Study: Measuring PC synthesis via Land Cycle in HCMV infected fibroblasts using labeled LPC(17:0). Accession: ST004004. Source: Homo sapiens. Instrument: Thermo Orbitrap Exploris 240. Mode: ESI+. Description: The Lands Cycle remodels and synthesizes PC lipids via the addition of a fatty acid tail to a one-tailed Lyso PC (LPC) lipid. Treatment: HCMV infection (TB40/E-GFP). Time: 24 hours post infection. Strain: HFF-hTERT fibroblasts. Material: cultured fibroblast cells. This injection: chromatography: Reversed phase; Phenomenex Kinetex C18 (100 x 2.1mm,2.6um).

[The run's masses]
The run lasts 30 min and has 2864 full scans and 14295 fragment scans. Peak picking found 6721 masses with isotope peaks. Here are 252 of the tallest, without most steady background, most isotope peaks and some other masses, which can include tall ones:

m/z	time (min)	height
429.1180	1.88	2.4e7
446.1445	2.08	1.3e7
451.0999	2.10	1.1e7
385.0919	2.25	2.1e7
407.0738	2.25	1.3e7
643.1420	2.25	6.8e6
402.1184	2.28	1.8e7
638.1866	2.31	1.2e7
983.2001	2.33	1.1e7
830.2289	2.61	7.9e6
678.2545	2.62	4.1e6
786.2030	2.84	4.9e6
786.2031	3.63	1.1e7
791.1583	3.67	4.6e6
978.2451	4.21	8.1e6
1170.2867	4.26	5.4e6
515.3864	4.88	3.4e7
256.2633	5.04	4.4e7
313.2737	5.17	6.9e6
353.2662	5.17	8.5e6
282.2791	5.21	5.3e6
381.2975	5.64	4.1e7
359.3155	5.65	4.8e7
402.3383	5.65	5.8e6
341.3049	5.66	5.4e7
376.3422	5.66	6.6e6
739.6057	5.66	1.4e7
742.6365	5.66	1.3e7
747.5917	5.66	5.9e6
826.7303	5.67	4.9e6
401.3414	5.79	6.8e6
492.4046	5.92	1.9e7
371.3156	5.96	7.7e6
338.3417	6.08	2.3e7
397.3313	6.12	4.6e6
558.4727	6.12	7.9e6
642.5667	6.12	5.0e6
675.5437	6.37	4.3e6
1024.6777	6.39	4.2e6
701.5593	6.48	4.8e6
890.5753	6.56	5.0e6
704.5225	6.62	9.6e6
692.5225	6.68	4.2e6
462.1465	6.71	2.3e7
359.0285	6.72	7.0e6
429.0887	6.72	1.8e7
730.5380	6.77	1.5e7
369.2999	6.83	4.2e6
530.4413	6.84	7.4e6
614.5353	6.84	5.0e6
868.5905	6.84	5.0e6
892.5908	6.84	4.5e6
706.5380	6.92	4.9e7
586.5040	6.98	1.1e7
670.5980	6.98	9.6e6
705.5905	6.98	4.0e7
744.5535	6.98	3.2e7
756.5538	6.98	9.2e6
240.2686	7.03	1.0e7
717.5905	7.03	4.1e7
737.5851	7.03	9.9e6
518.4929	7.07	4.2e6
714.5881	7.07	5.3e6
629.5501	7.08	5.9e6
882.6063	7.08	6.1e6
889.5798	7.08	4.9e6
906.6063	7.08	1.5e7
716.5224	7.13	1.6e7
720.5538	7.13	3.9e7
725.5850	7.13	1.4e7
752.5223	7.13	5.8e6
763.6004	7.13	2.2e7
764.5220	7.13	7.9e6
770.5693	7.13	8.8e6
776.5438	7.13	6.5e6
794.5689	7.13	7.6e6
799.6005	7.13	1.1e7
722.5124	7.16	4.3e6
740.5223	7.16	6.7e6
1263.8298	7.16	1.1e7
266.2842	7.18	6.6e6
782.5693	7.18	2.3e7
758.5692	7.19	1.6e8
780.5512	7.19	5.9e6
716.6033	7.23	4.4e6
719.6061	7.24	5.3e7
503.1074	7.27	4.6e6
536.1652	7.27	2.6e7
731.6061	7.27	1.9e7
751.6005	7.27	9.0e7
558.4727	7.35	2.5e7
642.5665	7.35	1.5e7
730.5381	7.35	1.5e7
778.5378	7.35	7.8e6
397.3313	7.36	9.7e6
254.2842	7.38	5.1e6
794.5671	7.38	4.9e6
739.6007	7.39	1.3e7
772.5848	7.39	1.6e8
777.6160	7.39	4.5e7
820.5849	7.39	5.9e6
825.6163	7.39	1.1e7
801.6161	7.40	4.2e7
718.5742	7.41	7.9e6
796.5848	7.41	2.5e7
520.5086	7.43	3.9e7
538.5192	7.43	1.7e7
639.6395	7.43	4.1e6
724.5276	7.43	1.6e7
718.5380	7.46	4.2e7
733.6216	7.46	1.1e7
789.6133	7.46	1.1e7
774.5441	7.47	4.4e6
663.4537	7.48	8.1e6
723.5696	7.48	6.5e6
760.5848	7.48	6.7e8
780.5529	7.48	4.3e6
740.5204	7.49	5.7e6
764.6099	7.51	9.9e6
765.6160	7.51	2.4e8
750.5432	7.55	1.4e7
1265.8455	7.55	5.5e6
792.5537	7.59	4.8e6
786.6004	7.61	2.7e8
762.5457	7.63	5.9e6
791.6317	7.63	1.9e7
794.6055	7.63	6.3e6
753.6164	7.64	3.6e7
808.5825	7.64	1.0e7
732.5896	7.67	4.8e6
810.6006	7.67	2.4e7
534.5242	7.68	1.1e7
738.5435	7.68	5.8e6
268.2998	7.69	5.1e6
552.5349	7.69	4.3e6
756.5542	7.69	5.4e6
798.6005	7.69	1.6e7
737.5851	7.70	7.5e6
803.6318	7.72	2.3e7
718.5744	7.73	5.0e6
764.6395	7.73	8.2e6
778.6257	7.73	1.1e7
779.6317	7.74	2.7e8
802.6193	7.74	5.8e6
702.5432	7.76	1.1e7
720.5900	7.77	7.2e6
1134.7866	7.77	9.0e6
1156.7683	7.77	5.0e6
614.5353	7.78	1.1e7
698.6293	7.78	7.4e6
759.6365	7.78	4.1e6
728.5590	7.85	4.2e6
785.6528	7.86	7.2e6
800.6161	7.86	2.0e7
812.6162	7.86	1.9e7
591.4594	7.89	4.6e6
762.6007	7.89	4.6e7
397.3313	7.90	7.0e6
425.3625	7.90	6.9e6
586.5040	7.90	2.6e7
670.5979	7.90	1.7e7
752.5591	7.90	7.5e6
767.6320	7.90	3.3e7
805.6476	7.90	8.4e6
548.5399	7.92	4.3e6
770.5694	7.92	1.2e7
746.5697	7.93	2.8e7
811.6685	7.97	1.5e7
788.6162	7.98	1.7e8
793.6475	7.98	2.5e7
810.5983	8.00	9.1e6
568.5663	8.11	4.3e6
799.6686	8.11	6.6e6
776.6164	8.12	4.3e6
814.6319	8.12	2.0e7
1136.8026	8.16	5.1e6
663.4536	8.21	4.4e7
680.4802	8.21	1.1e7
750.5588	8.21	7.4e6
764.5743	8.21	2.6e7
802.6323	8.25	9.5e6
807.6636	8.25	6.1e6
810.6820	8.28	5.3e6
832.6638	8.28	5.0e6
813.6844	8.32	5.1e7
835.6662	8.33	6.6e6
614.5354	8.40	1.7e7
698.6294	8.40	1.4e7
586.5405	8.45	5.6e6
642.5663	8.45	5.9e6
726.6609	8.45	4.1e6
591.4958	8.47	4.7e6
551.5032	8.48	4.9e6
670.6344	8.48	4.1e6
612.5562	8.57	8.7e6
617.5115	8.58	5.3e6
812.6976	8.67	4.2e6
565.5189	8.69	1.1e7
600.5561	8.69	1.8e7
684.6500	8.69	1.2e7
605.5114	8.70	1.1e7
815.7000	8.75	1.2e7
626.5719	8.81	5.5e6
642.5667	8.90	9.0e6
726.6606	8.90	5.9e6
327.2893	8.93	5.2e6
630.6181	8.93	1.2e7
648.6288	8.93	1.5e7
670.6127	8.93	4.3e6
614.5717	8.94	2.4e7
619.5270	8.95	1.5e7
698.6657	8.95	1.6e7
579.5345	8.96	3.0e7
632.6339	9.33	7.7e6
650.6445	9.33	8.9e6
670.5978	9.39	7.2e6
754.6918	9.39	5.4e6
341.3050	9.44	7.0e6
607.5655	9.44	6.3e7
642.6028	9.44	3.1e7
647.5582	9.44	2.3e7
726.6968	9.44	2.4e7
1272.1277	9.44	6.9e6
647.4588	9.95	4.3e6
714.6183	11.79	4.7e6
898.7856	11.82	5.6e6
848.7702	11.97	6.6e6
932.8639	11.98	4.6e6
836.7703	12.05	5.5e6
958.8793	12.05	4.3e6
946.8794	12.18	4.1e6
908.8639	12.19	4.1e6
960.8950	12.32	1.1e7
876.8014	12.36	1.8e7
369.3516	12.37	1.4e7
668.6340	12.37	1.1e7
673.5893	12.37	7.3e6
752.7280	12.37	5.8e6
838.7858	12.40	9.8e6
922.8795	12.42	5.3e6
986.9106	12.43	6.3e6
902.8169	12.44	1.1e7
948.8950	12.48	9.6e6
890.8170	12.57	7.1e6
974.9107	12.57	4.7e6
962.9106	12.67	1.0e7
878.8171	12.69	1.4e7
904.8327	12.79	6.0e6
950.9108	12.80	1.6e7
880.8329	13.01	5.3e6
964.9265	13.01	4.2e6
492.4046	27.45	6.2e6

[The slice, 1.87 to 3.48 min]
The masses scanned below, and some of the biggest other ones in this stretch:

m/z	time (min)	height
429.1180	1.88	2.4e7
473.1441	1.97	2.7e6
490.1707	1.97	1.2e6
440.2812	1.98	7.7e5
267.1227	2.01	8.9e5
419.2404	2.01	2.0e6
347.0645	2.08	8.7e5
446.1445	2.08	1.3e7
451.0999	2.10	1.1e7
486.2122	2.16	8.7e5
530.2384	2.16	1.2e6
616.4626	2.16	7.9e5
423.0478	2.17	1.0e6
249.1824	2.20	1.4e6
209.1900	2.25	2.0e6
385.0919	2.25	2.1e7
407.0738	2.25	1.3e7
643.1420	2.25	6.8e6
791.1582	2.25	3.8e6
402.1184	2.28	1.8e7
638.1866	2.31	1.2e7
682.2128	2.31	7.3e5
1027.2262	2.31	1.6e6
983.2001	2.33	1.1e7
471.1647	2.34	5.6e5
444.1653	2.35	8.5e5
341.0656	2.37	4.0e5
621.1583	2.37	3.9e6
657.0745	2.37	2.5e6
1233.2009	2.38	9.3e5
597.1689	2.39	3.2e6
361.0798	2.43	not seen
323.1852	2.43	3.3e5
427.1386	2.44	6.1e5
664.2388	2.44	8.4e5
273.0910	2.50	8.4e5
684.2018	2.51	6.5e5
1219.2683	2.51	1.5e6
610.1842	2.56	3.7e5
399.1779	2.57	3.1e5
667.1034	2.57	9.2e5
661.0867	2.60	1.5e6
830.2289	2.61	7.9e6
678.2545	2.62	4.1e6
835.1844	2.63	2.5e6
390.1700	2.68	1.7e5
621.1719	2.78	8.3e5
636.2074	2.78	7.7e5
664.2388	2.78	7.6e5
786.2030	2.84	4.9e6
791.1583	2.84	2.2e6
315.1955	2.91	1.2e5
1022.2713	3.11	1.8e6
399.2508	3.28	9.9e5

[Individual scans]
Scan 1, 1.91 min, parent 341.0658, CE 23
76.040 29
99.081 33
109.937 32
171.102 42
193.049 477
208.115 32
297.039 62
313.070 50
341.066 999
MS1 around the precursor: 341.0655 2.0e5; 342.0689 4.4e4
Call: Composition C18H13O7+; not identified further.
Peak assignments: m/z 341.066 C18H13O7+ (precursor); m/z 313.070 C17H13O6+; m/z 297.039 C16H9O6+; m/z 193.049 C10H9O4+
Chance of each structure for C18H14O8 [M+H-H2O]+: O=C(O)c1ccccc1C(=O)OCCOC(=O)c1ccccc1C(=O)O (0.35); none of these (0.65)

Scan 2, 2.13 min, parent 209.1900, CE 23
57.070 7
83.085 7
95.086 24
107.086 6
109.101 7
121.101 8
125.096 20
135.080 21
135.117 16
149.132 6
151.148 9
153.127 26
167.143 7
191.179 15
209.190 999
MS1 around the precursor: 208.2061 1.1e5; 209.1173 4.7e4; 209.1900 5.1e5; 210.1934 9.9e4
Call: Composition C14H25O+; not identified further.
Peak assignments: m/z 209.190 C14H25O+ (precursor); m/z 191.179 C14H23+; m/z 167.143 C11H19O+; m/z 153.127 C10H17O+; m/z 151.148 C11H19+; m/z 149.132 C11H17+; m/z 135.117 C10H15+; m/z 125.096 C8H13O+; m/z 121.101 C9H13+; m/z 109.101 C8H13+; m/z 107.086 C8H11+; m/z 95.086 C7H11+; m/z 83.085 C6H11+; m/z 57.070 C4H9+

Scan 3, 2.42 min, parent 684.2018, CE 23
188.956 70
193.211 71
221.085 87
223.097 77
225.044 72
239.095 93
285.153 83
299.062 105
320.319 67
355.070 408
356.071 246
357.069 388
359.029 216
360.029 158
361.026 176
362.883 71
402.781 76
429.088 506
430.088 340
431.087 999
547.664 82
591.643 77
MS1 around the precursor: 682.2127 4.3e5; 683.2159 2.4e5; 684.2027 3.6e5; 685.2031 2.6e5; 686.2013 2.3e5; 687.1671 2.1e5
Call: Likely siloxane background ion. A better scan would help confirm this.

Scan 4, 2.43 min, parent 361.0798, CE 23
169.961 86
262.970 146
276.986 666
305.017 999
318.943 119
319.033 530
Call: Likely metal adduct ion.

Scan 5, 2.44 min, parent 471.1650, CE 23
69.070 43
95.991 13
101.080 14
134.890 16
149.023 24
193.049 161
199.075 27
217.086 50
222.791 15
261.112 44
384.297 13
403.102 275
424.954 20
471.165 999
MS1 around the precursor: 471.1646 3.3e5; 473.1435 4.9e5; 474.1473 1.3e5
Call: Best formula C25H26O9 as [M+H]+; not identified further.
Peak assignments: m/z 471.165 C25H27O9+ (precursor); m/z 403.102 C20H19O9+; m/z 261.112 C15H17O4+; m/z 217.086 C13H13O3+; m/z 199.075 C13H11O2+; m/z 193.049 C10H9O4+; m/z 149.023 C8H5O3+; m/z 69.070 C5H9+

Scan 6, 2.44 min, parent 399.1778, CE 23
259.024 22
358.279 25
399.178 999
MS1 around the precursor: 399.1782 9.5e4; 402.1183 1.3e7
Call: Ion formula probably C21H28NaO6+. A better scan would help confirm this.

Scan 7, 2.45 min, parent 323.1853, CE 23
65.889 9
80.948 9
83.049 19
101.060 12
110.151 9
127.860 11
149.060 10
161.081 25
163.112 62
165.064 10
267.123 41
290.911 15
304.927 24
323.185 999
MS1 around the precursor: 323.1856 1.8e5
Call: Ion formula probably C18H27O5+.
Peak assignments: m/z 323.185 C18H27O5+ (precursor); m/z 267.123 C14H19O5+; m/z 163.112 C11H15O+; m/z 161.081 C7H13O4+; m/z 149.060 C9H9O2+; m/z 101.060 C5H9O2+; m/z 83.049 C5H7O+

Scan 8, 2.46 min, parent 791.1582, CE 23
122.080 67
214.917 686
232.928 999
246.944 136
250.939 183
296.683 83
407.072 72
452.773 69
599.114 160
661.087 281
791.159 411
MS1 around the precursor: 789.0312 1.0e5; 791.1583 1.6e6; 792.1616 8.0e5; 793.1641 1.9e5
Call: Ion formula probably C40H32NaO16+. This ion alone may not settle the call. Much of the strong signal is not assigned to this ion.

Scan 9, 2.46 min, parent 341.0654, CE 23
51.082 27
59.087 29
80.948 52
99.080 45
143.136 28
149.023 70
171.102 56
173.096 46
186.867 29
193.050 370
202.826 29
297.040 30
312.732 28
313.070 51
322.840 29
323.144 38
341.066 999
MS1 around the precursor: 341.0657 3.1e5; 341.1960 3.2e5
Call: Ion formula probably C18H13O7+. A better scan would help confirm this. The spectrum may be mixed.
Peak assignments: m/z 341.066 C18H13O7+ (precursor); m/z 313.070 C17H13O6+; m/z 297.040 C16H9O6+; m/z 193.050 C10H9O4+; m/z 149.023 C8H5O3+
Chance of each structure for C18H14O8 [M+H-H2O]+: O=C(O)c1ccccc1C(=O)OCCOC(=O)c1ccccc1C(=O)O (0.13); none of these (0.87)

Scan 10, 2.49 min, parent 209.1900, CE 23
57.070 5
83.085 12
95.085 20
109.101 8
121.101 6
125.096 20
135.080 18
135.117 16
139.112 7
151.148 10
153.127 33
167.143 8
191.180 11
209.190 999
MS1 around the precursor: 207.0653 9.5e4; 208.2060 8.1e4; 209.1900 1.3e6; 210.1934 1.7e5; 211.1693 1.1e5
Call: Composition C14H25O+; not identified further.
Peak assignments: m/z 209.190 C14H25O+ (precursor); m/z 191.180 C14H23+; m/z 167.143 C11H19O+; m/z 153.127 C10H17O+; m/z 151.148 C11H19+; m/z 139.112 C9H15O+; m/z 135.117 C10H15+; m/z 125.096 C8H13O+; m/z 121.101 C9H13+; m/z 109.101 C8H13+; m/z 95.085 C7H11+; m/z 83.085 C6H11+; m/z 57.070 C4H9+

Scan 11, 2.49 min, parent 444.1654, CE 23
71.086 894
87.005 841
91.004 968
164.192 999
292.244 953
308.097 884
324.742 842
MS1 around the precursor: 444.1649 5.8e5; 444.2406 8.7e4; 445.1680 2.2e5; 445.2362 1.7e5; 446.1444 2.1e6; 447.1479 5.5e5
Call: Ion formula probably C23H26NO8+. This ion alone may not settle the call.

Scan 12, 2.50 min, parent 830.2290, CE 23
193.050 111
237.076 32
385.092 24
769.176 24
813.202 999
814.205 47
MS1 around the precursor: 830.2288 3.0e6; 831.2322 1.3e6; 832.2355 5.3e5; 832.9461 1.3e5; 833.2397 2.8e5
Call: Tentatively O=C1OCCOCCOC(=O)c2ccc(cc2)C(=O)OCCOC(=O)c2ccc(cc2)C(=O)OCCOC(=O)c2ccc(cc2)C(=O)OCCOC(=O)c2ccc1cc2 (C42H36O17, [M+NH4]+).
Peak assignments: m/z 813.202 C42H37O17+; m/z 193.050 C10H9O4+
Chance of each structure for C42H36O17 [M+NH4]+: O=C1OCCOCCOC(=O)c2ccc(cc2)C(=O)OCCOC(=O)c2ccc(cc2)C(=O)OCCOC(=O)c2ccc(cc2)C(=O)OCCOC(=O)c2ccc1cc2 (0.54); none of these (0.46)

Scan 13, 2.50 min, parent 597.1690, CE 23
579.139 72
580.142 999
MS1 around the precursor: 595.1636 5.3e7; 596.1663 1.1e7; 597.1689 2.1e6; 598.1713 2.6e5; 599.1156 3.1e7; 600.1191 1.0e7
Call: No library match. Candidate ion formulas, none certain: C27H30N2NaO12+ 0.68; C33H29N2O7S+ 0.13. If right, neutral C27H30N2O12, [M+Na]+. Neutral losses: NH3 to 580.142.

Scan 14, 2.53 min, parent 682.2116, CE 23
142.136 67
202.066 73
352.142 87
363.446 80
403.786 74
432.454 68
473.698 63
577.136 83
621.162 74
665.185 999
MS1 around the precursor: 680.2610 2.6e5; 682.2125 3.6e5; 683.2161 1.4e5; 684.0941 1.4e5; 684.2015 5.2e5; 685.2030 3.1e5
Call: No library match. Candidate ion formulas, none certain: C31H36F3N3O9P+ 0.10. Neutral losses: NH3 to 665.185.

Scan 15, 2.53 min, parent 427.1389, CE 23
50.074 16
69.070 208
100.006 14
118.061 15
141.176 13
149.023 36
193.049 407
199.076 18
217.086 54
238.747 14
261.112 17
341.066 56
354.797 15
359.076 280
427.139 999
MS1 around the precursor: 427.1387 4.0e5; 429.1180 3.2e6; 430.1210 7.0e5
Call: Likely formula C23H22O8 ([M+H]+, ion C23H23O8+).
Peak assignments: m/z 427.139 C23H23O8+ (precursor); m/z 359.076 C18H15O8+; m/z 341.066 C18H13O7+; m/z 261.112 C15H17O4+; m/z 217.086 C13H13O3+; m/z 193.049 C10H9O4+; m/z 149.023 C8H5O3+; m/z 69.070 C5H9+

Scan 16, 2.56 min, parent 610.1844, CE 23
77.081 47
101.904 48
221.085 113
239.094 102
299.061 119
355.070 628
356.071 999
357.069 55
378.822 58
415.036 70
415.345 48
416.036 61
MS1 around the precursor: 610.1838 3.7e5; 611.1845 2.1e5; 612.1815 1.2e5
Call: Likely siloxane background ion.

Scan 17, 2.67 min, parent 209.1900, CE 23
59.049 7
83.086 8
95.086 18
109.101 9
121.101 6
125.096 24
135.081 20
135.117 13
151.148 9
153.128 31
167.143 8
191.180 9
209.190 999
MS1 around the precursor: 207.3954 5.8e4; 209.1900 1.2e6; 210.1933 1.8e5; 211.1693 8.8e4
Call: Composition C14H25O+; not identified further.
Peak assignments: m/z 209.190 C14H25O+ (precursor); m/z 191.180 C14H23+; m/z 167.143 C11H19O+; m/z 153.128 C10H17O+; m/z 151.148 C11H19+; m/z 135.117 C10H15+; m/z 125.096 C8H13O+; m/z 121.101 C9H13+; m/z 109.101 C8H13+; m/z 95.086 C7H11+; m/z 83.086 C6H11+; m/z 59.049 C3H7O+

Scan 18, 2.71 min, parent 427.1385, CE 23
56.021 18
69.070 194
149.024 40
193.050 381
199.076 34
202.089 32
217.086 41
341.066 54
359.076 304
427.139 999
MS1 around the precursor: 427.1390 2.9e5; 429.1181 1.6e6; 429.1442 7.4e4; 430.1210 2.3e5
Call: Ion formula probably C23H23O8+.
Peak assignments: m/z 427.139 C23H23O8+ (precursor); m/z 359.076 C18H15O8+; m/z 341.066 C18H13O7+; m/z 217.086 C13H13O3+; m/z 199.076 C13H11O2+; m/z 193.050 C10H9O4+; m/z 149.024 C8H5O3+; m/z 69.070 C5H9+

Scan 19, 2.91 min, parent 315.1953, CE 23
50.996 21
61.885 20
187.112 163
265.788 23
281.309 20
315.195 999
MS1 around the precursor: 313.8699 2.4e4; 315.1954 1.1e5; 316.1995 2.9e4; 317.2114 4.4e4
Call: Composition C20H27O3+; not identified further.
Peak assignments: m/z 315.195 C20H27O3+ (precursor); m/z 187.112 C13H15O+
Chance of each structure for C20H26O3 [M+H]+: CC(C)c1ccc2c(c1)C(=O)CC1C(C)(C(=O)O)CCCC21C (0.15); CCC1(CC=C2CCCc3cc(OC)ccc32)C(=O)CCC1O (0.03); none of these (0.82)

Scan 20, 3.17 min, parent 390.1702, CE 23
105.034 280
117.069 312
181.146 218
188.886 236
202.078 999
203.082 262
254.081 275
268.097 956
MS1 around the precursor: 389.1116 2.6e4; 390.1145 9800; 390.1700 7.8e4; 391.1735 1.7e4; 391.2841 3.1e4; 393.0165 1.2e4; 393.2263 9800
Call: The ion is best explained as C24H24NO4+.
Peak assignments: m/z 268.097 C16H14NO3+; m/z 254.081 C15H12NO3+; m/z 202.078 C16H10+•; m/z 117.069 C9H9+; m/z 105.034 C7H5O+

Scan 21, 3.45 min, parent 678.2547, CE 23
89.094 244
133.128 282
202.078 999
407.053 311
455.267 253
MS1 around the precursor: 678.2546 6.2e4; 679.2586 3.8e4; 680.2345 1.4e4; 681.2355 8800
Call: Formula only (level 4): C36H30F3N9O2, [M+H]+.

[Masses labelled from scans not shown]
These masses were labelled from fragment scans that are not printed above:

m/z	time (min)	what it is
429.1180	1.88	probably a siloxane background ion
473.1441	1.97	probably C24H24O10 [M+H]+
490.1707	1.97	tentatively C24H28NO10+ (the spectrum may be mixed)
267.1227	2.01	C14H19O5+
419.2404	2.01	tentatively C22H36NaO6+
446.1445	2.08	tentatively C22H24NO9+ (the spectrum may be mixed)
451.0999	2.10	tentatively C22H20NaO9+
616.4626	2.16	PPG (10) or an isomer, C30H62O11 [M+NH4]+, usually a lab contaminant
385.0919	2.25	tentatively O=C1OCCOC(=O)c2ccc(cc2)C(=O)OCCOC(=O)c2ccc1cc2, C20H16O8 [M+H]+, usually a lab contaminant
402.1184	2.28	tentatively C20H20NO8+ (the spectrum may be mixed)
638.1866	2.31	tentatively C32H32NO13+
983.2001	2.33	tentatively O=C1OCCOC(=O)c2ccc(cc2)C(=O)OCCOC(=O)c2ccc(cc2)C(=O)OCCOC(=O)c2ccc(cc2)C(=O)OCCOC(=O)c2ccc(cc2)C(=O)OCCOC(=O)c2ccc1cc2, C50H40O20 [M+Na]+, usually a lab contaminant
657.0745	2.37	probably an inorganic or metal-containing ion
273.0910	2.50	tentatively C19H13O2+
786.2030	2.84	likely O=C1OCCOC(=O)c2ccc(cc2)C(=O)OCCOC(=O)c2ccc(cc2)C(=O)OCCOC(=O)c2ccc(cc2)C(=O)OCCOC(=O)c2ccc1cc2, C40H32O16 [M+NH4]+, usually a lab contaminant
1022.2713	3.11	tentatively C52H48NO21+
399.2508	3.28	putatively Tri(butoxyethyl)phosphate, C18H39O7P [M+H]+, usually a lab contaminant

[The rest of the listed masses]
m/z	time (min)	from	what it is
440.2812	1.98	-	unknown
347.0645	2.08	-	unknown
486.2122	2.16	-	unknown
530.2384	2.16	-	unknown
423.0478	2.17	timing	probably [M+K]+ of the molecule that gives 385.0919 (C20H16O8), usually a lab contaminant
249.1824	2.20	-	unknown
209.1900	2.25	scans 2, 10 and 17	C14H25O+
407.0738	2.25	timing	probably [M+Na]+ of the molecule that gives 385.0919 (C20H16O8), usually a lab contaminant
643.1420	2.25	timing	probably [M+Na]+ of the molecule that gives 638.1866 (tentatively C32H28O13)
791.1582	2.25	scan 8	tentatively C40H32NaO16+ (the spectrum may be mixed)
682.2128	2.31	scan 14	unknown
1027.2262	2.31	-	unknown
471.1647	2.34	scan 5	probably C25H26O9 [M+H]+
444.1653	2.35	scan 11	tentatively C23H26NO8+
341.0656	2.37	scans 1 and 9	C18H13O7+
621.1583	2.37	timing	probably [M+H]+ of the molecule that gives 638.1866 (tentatively C32H28O13)
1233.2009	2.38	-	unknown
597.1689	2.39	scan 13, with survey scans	probably an isotope peak of 594.1602
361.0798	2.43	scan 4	probably a metal adduct ion (not in the survey scan, so doubtful)
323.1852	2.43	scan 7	tentatively C18H27O5+
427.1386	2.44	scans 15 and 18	probably C23H22O8 [M+H]+
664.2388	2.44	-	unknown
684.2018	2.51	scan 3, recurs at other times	probably a siloxane background ion (perhaps background, or a peak's tail)
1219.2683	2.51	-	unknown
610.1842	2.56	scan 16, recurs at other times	probably a siloxane background ion (perhaps background, or a peak's tail)
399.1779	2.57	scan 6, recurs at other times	tentatively C21H28NaO6+ (perhaps background, or a peak's tail)
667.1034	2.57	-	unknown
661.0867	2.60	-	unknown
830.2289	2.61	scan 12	tentatively O=C1OCCOCCOC(=O)c2ccc(cc2)C(=O)OCCOC(=O)c2ccc(cc2)C(=O)OCCOC(=O)c2ccc(cc2)C(=O)OCCOC(=O)c2ccc1cc2, C42H36O17 [M+NH4]+, usually a lab contaminant
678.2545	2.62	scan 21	probably C36H30F3N9O2 [M+H]+
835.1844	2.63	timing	probably [M+Na]+ of the molecule that gives 830.2289 (C42H36O17), usually a lab contaminant
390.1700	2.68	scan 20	C24H24NO4+
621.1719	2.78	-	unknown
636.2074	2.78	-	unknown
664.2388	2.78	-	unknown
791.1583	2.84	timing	probably [M+Na]+ of the molecule that gives 786.2030 (C40H32O16), usually a lab contaminant
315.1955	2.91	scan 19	C20H27O3+

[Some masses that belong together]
- At 2.25 min, 3 masses probably come from one molecule, tentatively O=C1OCCOC(=O)c2ccc(cc2)C(=O)OCCOC(=O)c2ccc1cc2 (C20H16O8), usually a lab contaminant: 385.0919 [M+H]+, 407.0738 [M+Na]+ and 423.0478 [M+K]+.
- At 2.31 min, 3 masses probably come from one molecule, C32H28O13: 638.1866 [M+NH4]+, 621.1583 [M+H]+ and 643.1420 [M+Na]+.
- At 2.61 min, 2 masses probably come from one molecule, tentatively O=C1OCCOCCOC(=O)c2ccc(cc2)C(=O)OCCOC(=O)c2ccc(cc2)C(=O)OCCOC(=O)c2ccc(cc2)C(=O)OCCOC(=O)c2ccc1cc2 (C42H36O17), usually a lab contaminant: 830.2289 [M+NH4]+ and 835.1844 [M+Na]+.
- At 2.84 min, 2 masses probably come from one molecule, likely O=C1OCCOC(=O)c2ccc(cc2)C(=O)OCCOC(=O)c2ccc(cc2)C(=O)OCCOC(=O)c2ccc(cc2)C(=O)OCCOC(=O)c2ccc1cc2 (C40H32O16), usually a lab contaminant: 786.2030 [M+NH4]+ and 791.1583 [M+Na]+.